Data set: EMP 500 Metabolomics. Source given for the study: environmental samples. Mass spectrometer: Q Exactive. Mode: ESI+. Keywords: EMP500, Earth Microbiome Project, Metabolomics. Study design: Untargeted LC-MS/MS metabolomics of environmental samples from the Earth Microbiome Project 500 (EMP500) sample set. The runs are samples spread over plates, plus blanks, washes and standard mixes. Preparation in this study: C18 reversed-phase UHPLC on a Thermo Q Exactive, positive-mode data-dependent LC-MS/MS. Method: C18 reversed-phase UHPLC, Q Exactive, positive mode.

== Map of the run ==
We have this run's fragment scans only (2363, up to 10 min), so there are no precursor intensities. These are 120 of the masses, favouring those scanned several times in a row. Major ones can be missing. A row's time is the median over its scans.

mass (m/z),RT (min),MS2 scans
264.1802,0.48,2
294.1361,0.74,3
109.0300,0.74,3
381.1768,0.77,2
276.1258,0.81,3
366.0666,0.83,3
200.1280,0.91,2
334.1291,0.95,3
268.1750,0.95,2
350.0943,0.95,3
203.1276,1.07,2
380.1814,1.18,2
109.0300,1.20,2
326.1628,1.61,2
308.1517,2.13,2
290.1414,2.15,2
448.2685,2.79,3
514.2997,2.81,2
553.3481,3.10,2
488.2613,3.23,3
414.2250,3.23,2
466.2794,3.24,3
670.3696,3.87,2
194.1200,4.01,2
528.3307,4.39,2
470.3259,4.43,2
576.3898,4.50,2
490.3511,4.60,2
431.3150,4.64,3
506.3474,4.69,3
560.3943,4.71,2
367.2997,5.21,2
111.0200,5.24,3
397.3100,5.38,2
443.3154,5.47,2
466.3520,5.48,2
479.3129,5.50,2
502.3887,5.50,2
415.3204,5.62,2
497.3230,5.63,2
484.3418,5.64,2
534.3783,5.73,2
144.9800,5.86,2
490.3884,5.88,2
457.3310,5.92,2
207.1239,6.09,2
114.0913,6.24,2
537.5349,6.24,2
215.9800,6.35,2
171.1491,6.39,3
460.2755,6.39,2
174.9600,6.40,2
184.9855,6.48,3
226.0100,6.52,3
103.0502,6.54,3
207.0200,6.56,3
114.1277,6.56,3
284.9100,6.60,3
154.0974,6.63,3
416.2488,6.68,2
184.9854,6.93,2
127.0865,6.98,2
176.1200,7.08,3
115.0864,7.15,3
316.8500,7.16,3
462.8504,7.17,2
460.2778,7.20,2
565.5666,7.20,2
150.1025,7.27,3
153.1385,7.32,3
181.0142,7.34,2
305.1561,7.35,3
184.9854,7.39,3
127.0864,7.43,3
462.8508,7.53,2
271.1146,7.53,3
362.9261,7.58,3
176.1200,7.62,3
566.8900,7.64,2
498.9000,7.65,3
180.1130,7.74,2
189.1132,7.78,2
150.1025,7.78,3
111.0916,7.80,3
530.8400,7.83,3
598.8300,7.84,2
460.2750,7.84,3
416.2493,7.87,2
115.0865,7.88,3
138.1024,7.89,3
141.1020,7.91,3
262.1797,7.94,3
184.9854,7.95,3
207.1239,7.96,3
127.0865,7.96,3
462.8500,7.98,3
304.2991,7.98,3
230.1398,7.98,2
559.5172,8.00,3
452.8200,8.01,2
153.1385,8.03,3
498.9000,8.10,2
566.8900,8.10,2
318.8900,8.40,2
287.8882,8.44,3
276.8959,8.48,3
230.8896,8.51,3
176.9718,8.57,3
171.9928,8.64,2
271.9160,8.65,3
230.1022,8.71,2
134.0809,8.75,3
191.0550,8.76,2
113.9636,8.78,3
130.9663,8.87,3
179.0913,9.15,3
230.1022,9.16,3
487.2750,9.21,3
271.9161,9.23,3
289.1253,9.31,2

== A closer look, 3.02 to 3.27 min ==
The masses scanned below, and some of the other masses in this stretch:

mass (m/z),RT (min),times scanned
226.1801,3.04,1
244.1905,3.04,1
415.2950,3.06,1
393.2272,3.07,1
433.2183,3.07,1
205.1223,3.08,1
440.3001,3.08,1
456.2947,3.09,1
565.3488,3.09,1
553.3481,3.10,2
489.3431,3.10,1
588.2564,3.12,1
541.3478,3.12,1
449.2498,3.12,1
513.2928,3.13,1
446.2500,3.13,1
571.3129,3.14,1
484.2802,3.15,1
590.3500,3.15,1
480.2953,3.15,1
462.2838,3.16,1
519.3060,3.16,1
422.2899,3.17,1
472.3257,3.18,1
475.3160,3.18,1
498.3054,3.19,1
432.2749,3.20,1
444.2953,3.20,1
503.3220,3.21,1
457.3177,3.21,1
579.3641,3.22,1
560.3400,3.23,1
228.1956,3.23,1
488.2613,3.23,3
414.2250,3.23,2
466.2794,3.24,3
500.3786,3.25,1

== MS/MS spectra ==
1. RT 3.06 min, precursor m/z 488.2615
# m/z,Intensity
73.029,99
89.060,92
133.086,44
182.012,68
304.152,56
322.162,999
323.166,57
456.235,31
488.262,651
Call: C25H39NNaO7+; most likely C25H39NO7 as [M+Na]+. No structure assigned. Another ion of the same compound would help confirm this.
Peak assignments: 488.262: precursor; 322.162: C15H25NNaO5+; 304.152: C15H23NNaO4+; 73.029: C3H5O2+

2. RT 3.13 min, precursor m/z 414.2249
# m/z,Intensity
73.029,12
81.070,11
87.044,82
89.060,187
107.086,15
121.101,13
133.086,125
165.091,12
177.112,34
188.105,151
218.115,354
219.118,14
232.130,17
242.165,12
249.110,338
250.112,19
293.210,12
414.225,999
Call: C22H33NNaO5+; most likely C22H33NO5 as [M+Na]+. No structure assigned.
Peak assignments: 414.225: precursor; 249.110: C12H18NaO4+; 232.130: C12H19NNaO2+; 218.115: C11H17NNaO2+; 188.105: C10H15NNaO+; 107.086: C8H11+; 87.044: C4H7O2+

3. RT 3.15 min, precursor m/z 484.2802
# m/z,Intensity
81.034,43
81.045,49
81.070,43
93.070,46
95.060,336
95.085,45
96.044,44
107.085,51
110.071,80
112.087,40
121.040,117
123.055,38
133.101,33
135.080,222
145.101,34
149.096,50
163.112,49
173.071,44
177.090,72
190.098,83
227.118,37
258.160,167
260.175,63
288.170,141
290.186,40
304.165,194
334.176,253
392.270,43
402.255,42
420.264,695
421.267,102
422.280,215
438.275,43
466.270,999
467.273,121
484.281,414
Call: C27H38N3O5+; most likely C27H37N3O5 as [M+H]+. No structure assigned.
Peak assignments: 484.281: precursor; 466.270: C27H36N3O4+ loss of H2O; 438.275: C26H36N3O3+ loss of CH2O2; 422.280: C26H36N3O2+ loss of CH2O3; 420.264: C26H34N3O2+ loss of CH2O2 + H2O; 402.255: C26H32N3O+; 392.270: C25H34N3O+ loss of C2H4O4; 334.176: C17H24N3O4+; 304.165: C16H22N3O3+; 290.186: C16H24N3O2+; 288.170: C16H22N3O2+; 260.175: C15H22N3O+; 258.160: C15H20N3O+; 190.098: C10H12N3O+; 173.071: C10H9N2O+; 163.112: C11H15O+; 149.096: C10H13O+; 135.080: C9H11O+; 121.040: C6H5N2O+; 112.087: C5H10N3+; 110.071: C5H8N3+; 107.085: C8H11+; 96.044: C5H6NO+; 95.085: C7H11+; 95.060: C5H7N2+; 93.070: C7H9+; 81.070: C6H9+; 81.045: C4H5N2+; 81.034: C5H5O+

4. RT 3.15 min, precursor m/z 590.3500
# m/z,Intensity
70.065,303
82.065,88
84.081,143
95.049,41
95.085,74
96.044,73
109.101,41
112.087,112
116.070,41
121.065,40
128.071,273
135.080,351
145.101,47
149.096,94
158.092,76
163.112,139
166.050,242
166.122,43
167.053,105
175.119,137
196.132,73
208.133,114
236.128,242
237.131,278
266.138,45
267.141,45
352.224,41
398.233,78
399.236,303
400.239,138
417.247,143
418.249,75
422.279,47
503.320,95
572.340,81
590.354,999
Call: Precursor loses H2O to 572.340. Low-mass fragments fit 163.112 C11H15O+, 158.092 C6H12N3O2+, 145.101 C11H13+, 135.080 C9H11O+, 128.071 C6H10NO2+, 116.070 C5H10NO2+, 112.087 C5H10N3+, 109.101 C8H13+, 95.085 C7H11+, 95.049 C6H7O+, 84.081 C5H10N+, 82.065 C5H8N+, 70.065 C4H8N+. Possible markers: 84.081 (lysine or pipecolate immonium), 70.065 (proline immonium). Formula candidates: C25H48N7O9+ 0.16. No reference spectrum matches.

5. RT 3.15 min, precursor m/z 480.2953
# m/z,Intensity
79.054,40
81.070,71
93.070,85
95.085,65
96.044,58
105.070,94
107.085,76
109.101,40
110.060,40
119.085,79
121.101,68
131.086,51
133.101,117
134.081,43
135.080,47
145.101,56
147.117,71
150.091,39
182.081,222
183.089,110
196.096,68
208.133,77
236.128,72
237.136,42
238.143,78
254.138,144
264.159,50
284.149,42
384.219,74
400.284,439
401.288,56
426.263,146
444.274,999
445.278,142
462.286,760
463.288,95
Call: Ion formula C26H42NO7+; adduct and structure open.
Peak assignments: 462.286: C26H40NO6+ loss of H2O; 444.274: C26H38NO5+ loss of 2 H2O; 426.263: C26H36NO4+ loss of 3 H2O; 400.284: C25H38NO3+ loss of CH4O4; 384.219: C23H30NO4+; 284.149: C14H22NO5+; 264.159: C15H22NO3+; 254.138: C13H20NO4+; 238.143: C13H20NO3+; 236.128: C13H18NO3+; 208.133: C12H18NO2+; 196.096: C10H14NO3+; 183.089: C9H13NO3+•; 182.081: C9H12NO3+; 147.117: C11H15+; 145.101: C11H13+; 135.080: C9H11O+; 134.081: C5H12NO3+; 133.101: C10H13+; 131.086: C10H11+; 121.101: C9H13+; 119.085: C9H11+; 110.060: C6H8NO+; 109.101: C8H13+; 107.085: C8H11+; 105.070: C8H9+; 96.044: C5H6NO+; 95.085: C7H11+; 93.070: C7H9+; 81.070: C6H9+; 79.054: C6H7+

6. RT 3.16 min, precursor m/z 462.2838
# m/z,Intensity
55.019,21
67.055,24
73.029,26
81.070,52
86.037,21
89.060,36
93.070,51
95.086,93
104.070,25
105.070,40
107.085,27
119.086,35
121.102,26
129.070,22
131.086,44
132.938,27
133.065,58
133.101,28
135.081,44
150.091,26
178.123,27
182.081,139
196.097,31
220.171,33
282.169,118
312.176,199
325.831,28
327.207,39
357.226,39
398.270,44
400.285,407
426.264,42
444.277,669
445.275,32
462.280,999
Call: Low-mass fragments fit 135.081 C9H11O+, 131.086 C10H11+, 119.086 C9H11+, 105.070 C8H9+, 95.086 C7H11+, 93.070 C7H9+, 89.060 C4H9O2+, 81.070 C6H9+. No confident formula. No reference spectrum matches.

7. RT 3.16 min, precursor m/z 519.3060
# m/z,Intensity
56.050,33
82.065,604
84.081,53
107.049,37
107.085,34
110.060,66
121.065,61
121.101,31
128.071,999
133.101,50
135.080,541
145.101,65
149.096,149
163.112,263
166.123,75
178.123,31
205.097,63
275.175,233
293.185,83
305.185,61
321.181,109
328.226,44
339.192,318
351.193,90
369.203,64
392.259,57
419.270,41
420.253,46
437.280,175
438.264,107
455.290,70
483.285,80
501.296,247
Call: C28H43N2O7+; most likely C28H42N2O7 as [M+H]+. No structure assigned.
Peak assignments: 501.296: C28H41N2O6+ loss of H2O; 483.285: C28H39N2O5+ loss of 2 H2O; 455.290: C27H39N2O4+ loss of CH2O2 + H2O; 438.264: C27H36NO4+; 437.280: C27H37N2O3+; 420.253: C27H34NO3+; 419.270: C27H35N2O2+; 392.259: C26H34NO2+; 369.203: C18H29N2O6+; 351.193: C18H27N2O5+; 339.192: C17H27N2O5+; 328.226: C21H30NO2+; 321.181: C17H25N2O4+; 305.185: C17H25N2O3+; 293.185: C16H25N2O3+; 275.175: C16H23N2O2+; 205.097: C11H13N2O2+; 166.123: C10H16NO+; 163.112: C11H15O+; 149.096: C10H13O+; 145.101: C11H13+; 135.080: C9H11O+; 133.101: C10H13+; 128.071: C6H10NO2+; 121.065: C8H9O+; 110.060: C6H8NO+; 84.081: C5H10N+; 82.065: C5H8N+

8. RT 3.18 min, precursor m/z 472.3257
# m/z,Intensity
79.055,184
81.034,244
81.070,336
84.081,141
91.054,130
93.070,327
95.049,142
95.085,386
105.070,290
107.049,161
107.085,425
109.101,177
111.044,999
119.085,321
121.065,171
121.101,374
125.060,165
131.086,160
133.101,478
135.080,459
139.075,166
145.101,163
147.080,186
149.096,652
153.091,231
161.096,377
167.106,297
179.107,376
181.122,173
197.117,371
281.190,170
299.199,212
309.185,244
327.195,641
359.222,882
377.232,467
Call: Ion formula probably C25H46NO7+. Another ion of the same compound would help confirm this.
Peak assignments: 377.232: C22H33O5+; 359.222: C22H31O4+; 197.117: C11H17O3+; 181.122: C11H17O2+; 179.107: C11H15O2+; 167.106: C10H15O2+; 161.096: C11H13O+; 153.091: C9H13O2+; 149.096: C10H13O+; 147.080: C10H11O+; 145.101: C11H13+; 139.075: C8H11O2+; 135.080: C9H11O+; 133.101: C10H13+; 131.086: C10H11+; 125.060: C7H9O2+; 121.101: C9H13+; 121.065: C8H9O+; 119.085: C9H11+; 111.044: C6H7O2+; 109.101: C8H13+; 107.085: C8H11+; 107.049: C7H7O+; 105.070: C8H9+; 95.085: C7H11+; 95.049: C6H7O+; 93.070: C7H9+; 91.054: C7H7+; 84.081: C5H10N+; 81.070: C6H9+; 81.034: C5H5O+; 79.055: C6H7+

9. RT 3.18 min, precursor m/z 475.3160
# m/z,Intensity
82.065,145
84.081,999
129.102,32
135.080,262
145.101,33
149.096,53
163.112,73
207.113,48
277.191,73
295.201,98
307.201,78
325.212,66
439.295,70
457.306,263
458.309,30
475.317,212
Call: Ion formula probably C27H43N2O5+.
Peak assignments: 475.317: precursor; 457.306: C27H41N2O4+ loss of H2O; 439.295: C27H39N2O3+ loss of 2 H2O; 325.212: C17H29N2O4+; 307.201: C17H27N2O3+; 295.201: C16H27N2O3+; 277.191: C16H25N2O2+; 207.113: C11H15N2O2+; 163.112: C11H15O+; 149.096: C10H13O+; 135.080: C9H11O+; 84.081: C5H10N+; 82.065: C5H8N+

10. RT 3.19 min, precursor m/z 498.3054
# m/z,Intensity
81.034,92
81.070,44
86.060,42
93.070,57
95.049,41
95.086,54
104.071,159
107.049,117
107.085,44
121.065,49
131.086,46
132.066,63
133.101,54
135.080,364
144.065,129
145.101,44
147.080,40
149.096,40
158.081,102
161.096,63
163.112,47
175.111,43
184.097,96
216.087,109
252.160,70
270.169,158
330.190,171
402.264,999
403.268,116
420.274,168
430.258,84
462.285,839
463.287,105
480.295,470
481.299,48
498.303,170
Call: Ion formula C26H44NO8+; adduct and structure open.
Peak assignments: 498.303: precursor; 480.295: C26H42NO7+ loss of H2O; 462.285: C26H40NO6+ loss of 2 H2O; 430.258: C25H36NO5+; 420.274: C24H38NO5+ loss of C2H6O3; 402.264: C24H36NO4+; 330.190: C16H28NO6+; 270.169: C14H24NO4+; 252.160: C14H22NO3+; 216.087: C9H14NO5+; 184.097: C9H14NO3+; 175.111: C12H15O+; 163.112: C11H15O+; 161.096: C11H13O+; 158.081: C7H12NO3+; 147.080: C10H11O+; 145.101: C11H13+; 144.065: C6H10NO3+; 135.080: C9H11O+; 133.101: C10H13+; 132.066: C5H10NO3+; 131.086: C10H11+; 121.065: C8H9O+; 107.085: C8H11+; 107.049: C7H7O+; 104.071: C4H10NO2+; 95.086: C7H11+; 95.049: C6H7O+; 93.070: C7H9+; 86.060: C4H8NO+; 81.070: C6H9+; 81.034: C5H5O+

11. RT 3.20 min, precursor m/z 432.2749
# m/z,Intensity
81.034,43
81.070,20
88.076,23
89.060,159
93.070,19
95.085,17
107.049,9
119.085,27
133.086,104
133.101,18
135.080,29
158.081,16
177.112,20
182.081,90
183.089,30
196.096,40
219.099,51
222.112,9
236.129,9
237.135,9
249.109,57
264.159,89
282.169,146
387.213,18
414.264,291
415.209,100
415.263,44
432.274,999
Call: Ion formula probably C25H38NO5+.
Peak assignments: 432.274: precursor; 414.264: C25H36NO4+ loss of H2O; 282.169: C15H24NO4+; 264.159: C15H22NO3+; 196.096: C10H14NO3+; 183.089: C9H13NO3+•; 182.081: C9H12NO3+; 158.081: C7H12NO3+; 135.080: C9H11O+; 133.101: C10H13+; 119.085: C9H11+; 95.085: C7H11+; 93.070: C7H9+; 88.076: C4H10NO+; 81.070: C6H9+; 81.034: C5H5O+

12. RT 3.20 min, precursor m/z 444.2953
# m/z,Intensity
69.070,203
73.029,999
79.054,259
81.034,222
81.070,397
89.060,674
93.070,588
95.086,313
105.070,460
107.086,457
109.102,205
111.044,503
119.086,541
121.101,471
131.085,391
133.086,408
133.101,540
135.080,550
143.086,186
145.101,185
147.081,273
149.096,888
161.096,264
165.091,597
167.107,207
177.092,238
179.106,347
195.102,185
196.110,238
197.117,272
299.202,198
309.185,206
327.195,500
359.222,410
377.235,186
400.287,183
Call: Ion formula probably C23H42NO7+.
Peak assignments: 359.222: C22H31O4+; 327.195: C21H27O3+; 299.202: C20H27O2+; 197.117: C11H17O3+; 196.110: C11H16O3+•; 195.102: C11H15O3+; 179.106: C11H15O2+; 177.092: C11H13O2+; 167.107: C10H15O2+; 165.091: C10H13O2+; 161.096: C11H13O+; 149.096: C10H13O+; 147.081: C10H11O+; 145.101: C11H13+; 143.086: C11H11+; 135.080: C9H11O+; 133.101: C10H13+; 133.086: C6H13O3+; 131.085: C10H11+; 121.101: C9H13+; 119.086: C9H11+; 111.044: C6H7O2+; 109.102: C8H13+; 107.086: C8H11+; 105.070: C8H9+; 95.086: C7H11+; 93.070: C7H9+; 89.060: C4H9O2+; 81.070: C6H9+; 81.034: C5H5O+; 79.054: C6H7+; 73.029: C3H5O2+; 69.070: C5H9+

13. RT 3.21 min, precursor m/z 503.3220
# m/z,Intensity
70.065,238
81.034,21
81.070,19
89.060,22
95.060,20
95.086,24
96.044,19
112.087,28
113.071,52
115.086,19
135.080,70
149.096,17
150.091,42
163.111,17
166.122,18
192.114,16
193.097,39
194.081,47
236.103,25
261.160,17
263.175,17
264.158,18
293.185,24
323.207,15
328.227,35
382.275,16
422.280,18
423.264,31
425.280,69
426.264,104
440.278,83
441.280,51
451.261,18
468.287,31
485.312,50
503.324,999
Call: Precursor loses H2O to 485.312. Low-mass fragments fit 150.091 C9H12NO+, 149.096 C10H13O+, 135.080 C9H11O+, 115.086 C5H11N2O+, 113.071 C5H9N2O+, 112.087 C5H10N3+, 95.086 C7H11+, 95.060 C5H7N2+, 89.060 C4H9O2+, 81.070 C6H9+, 81.034 C5H5O+, 70.065 C4H8N+. Possible markers: 70.065 (proline immonium). Formula candidates: C27H43N4O5+ 0.49. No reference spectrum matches.

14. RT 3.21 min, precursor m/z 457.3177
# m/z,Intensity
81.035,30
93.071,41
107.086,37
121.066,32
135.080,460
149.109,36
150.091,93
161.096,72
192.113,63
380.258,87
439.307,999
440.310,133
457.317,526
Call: Precursor loses H2O to 439.307. Low-mass fragments fit 150.091 C9H12NO+. No confident formula. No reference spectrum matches.

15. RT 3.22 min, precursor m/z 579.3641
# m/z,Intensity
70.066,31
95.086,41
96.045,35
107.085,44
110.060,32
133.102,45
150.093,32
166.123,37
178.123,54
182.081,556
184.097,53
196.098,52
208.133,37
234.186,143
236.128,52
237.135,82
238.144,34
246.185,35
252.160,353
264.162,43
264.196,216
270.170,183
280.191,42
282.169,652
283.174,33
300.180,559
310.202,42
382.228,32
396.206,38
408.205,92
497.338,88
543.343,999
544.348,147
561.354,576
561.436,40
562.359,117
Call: Ion formula probably C31H51N2O8+.
Peak assignments: 561.354: C31H49N2O7+ loss of H2O; 543.343: C31H47N2O6+ loss of 2 H2O; 497.338: C30H45N2O4+; 310.202: C17H28NO4+; 300.180: C15H26NO5+; 282.169: C15H24NO4+; 280.191: C16H26NO3+; 270.170: C14H24NO4+; 264.196: C16H26NO2+; 252.160: C14H22NO3+; 236.128: C13H18NO3+; 234.186: C15H24NO+; 184.097: C9H14NO3+; 182.081: C9H12NO3+; 178.123: C11H16NO+; 133.102: C10H13+; 107.085: C8H11+; 95.086: C7H11+

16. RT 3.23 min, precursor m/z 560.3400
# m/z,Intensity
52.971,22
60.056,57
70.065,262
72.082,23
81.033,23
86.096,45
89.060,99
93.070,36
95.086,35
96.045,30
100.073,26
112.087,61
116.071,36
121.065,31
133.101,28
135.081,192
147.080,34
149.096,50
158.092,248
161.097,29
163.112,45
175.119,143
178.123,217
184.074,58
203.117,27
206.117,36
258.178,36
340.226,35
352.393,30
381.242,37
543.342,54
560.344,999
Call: Low-mass fragments fit 163.112 C11H15O+, 158.092 C6H12N3O2+, 149.096 C10H13O+, 135.081 C9H11O+, 133.101 C10H13+, 121.065 C8H9O+, 116.071 C5H10NO2+, 96.045 C5H6NO+, 95.086 C7H11+, 93.070 C7H9+, 89.060 C4H9O2+, 86.096 C5H12N+, 81.033 C5H5O+, 72.082 C4H10N+, 70.065 C4H8N+. Possible markers: 89.060 (polyethylene glycol unit), 70.065 (proline immonium). No confident formula. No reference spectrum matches.

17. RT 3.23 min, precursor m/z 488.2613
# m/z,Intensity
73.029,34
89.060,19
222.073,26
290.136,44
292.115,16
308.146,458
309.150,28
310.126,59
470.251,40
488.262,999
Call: C25H39NNaO7+; most likely C25H39NO7 as [M+Na]+. No structure assigned.
Peak assignments: 488.262: precursor; 470.251: C25H37NNaO6+ loss of H2O; 310.126: C13H21NNaO6+; 308.146: C14H23NNaO5+; 290.136: C14H21NNaO4+; 222.073: C9H13NNaO4+; 73.029: C3H5O2+

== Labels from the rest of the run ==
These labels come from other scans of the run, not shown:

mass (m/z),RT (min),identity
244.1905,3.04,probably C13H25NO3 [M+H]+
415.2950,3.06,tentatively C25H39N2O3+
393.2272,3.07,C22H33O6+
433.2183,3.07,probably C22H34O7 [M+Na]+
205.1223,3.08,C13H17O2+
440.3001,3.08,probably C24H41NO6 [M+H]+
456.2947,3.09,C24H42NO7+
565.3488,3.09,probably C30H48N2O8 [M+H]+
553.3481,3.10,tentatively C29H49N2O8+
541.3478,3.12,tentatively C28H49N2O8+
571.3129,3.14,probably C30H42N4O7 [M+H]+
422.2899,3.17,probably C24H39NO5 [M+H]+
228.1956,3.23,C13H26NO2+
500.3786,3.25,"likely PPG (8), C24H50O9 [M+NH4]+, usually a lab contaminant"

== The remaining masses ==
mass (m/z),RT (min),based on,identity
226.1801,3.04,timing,probably [M+H-H2O]+ of the molecule that gives 244.1905 (C13H25NO3)
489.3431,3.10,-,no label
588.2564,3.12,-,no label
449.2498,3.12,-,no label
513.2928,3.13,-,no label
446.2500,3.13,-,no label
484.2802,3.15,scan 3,probably C27H37N3O5 [M+H]+
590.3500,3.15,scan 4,no label
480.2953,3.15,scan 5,C26H42NO7+
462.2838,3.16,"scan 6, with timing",probably [M+Na]+ of the molecule that gives 440.3001 (C24H41NO6)
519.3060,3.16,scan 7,probably C28H42N2O7 [M+H]+
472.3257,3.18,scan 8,tentatively C25H46NO7+
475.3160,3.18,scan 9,tentatively C27H43N2O5+
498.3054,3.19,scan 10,C26H44NO8+
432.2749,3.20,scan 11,tentatively C25H38NO5+
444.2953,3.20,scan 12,tentatively C23H42NO7+
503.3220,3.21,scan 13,no label
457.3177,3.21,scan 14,no label
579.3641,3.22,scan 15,tentatively C31H51N2O8+
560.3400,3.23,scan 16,no label
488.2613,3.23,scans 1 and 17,probably C25H39NO7 [M+Na]+
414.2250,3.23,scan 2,probably C22H33NO5 [M+Na]+
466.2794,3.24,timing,probably [M+H]+ of the molecule that gives 488.2613 (C25H39NO7)

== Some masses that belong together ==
- At 3.04 min, 2 masses probably come from one molecule, C13H25NO3: 244.1905 [M+H]+ and 226.1801 [M+H-H2O]+.
- At 3.08 min, 2 masses probably come from one molecule, C24H41NO6: 440.3001 [M+H]+ and 462.2838 [M+Na]+.
- At 3.23 min, 2 masses probably come from one molecule, C25H39NO7: 488.2613 [M+Na]+ and 466.2794 [M+H]+.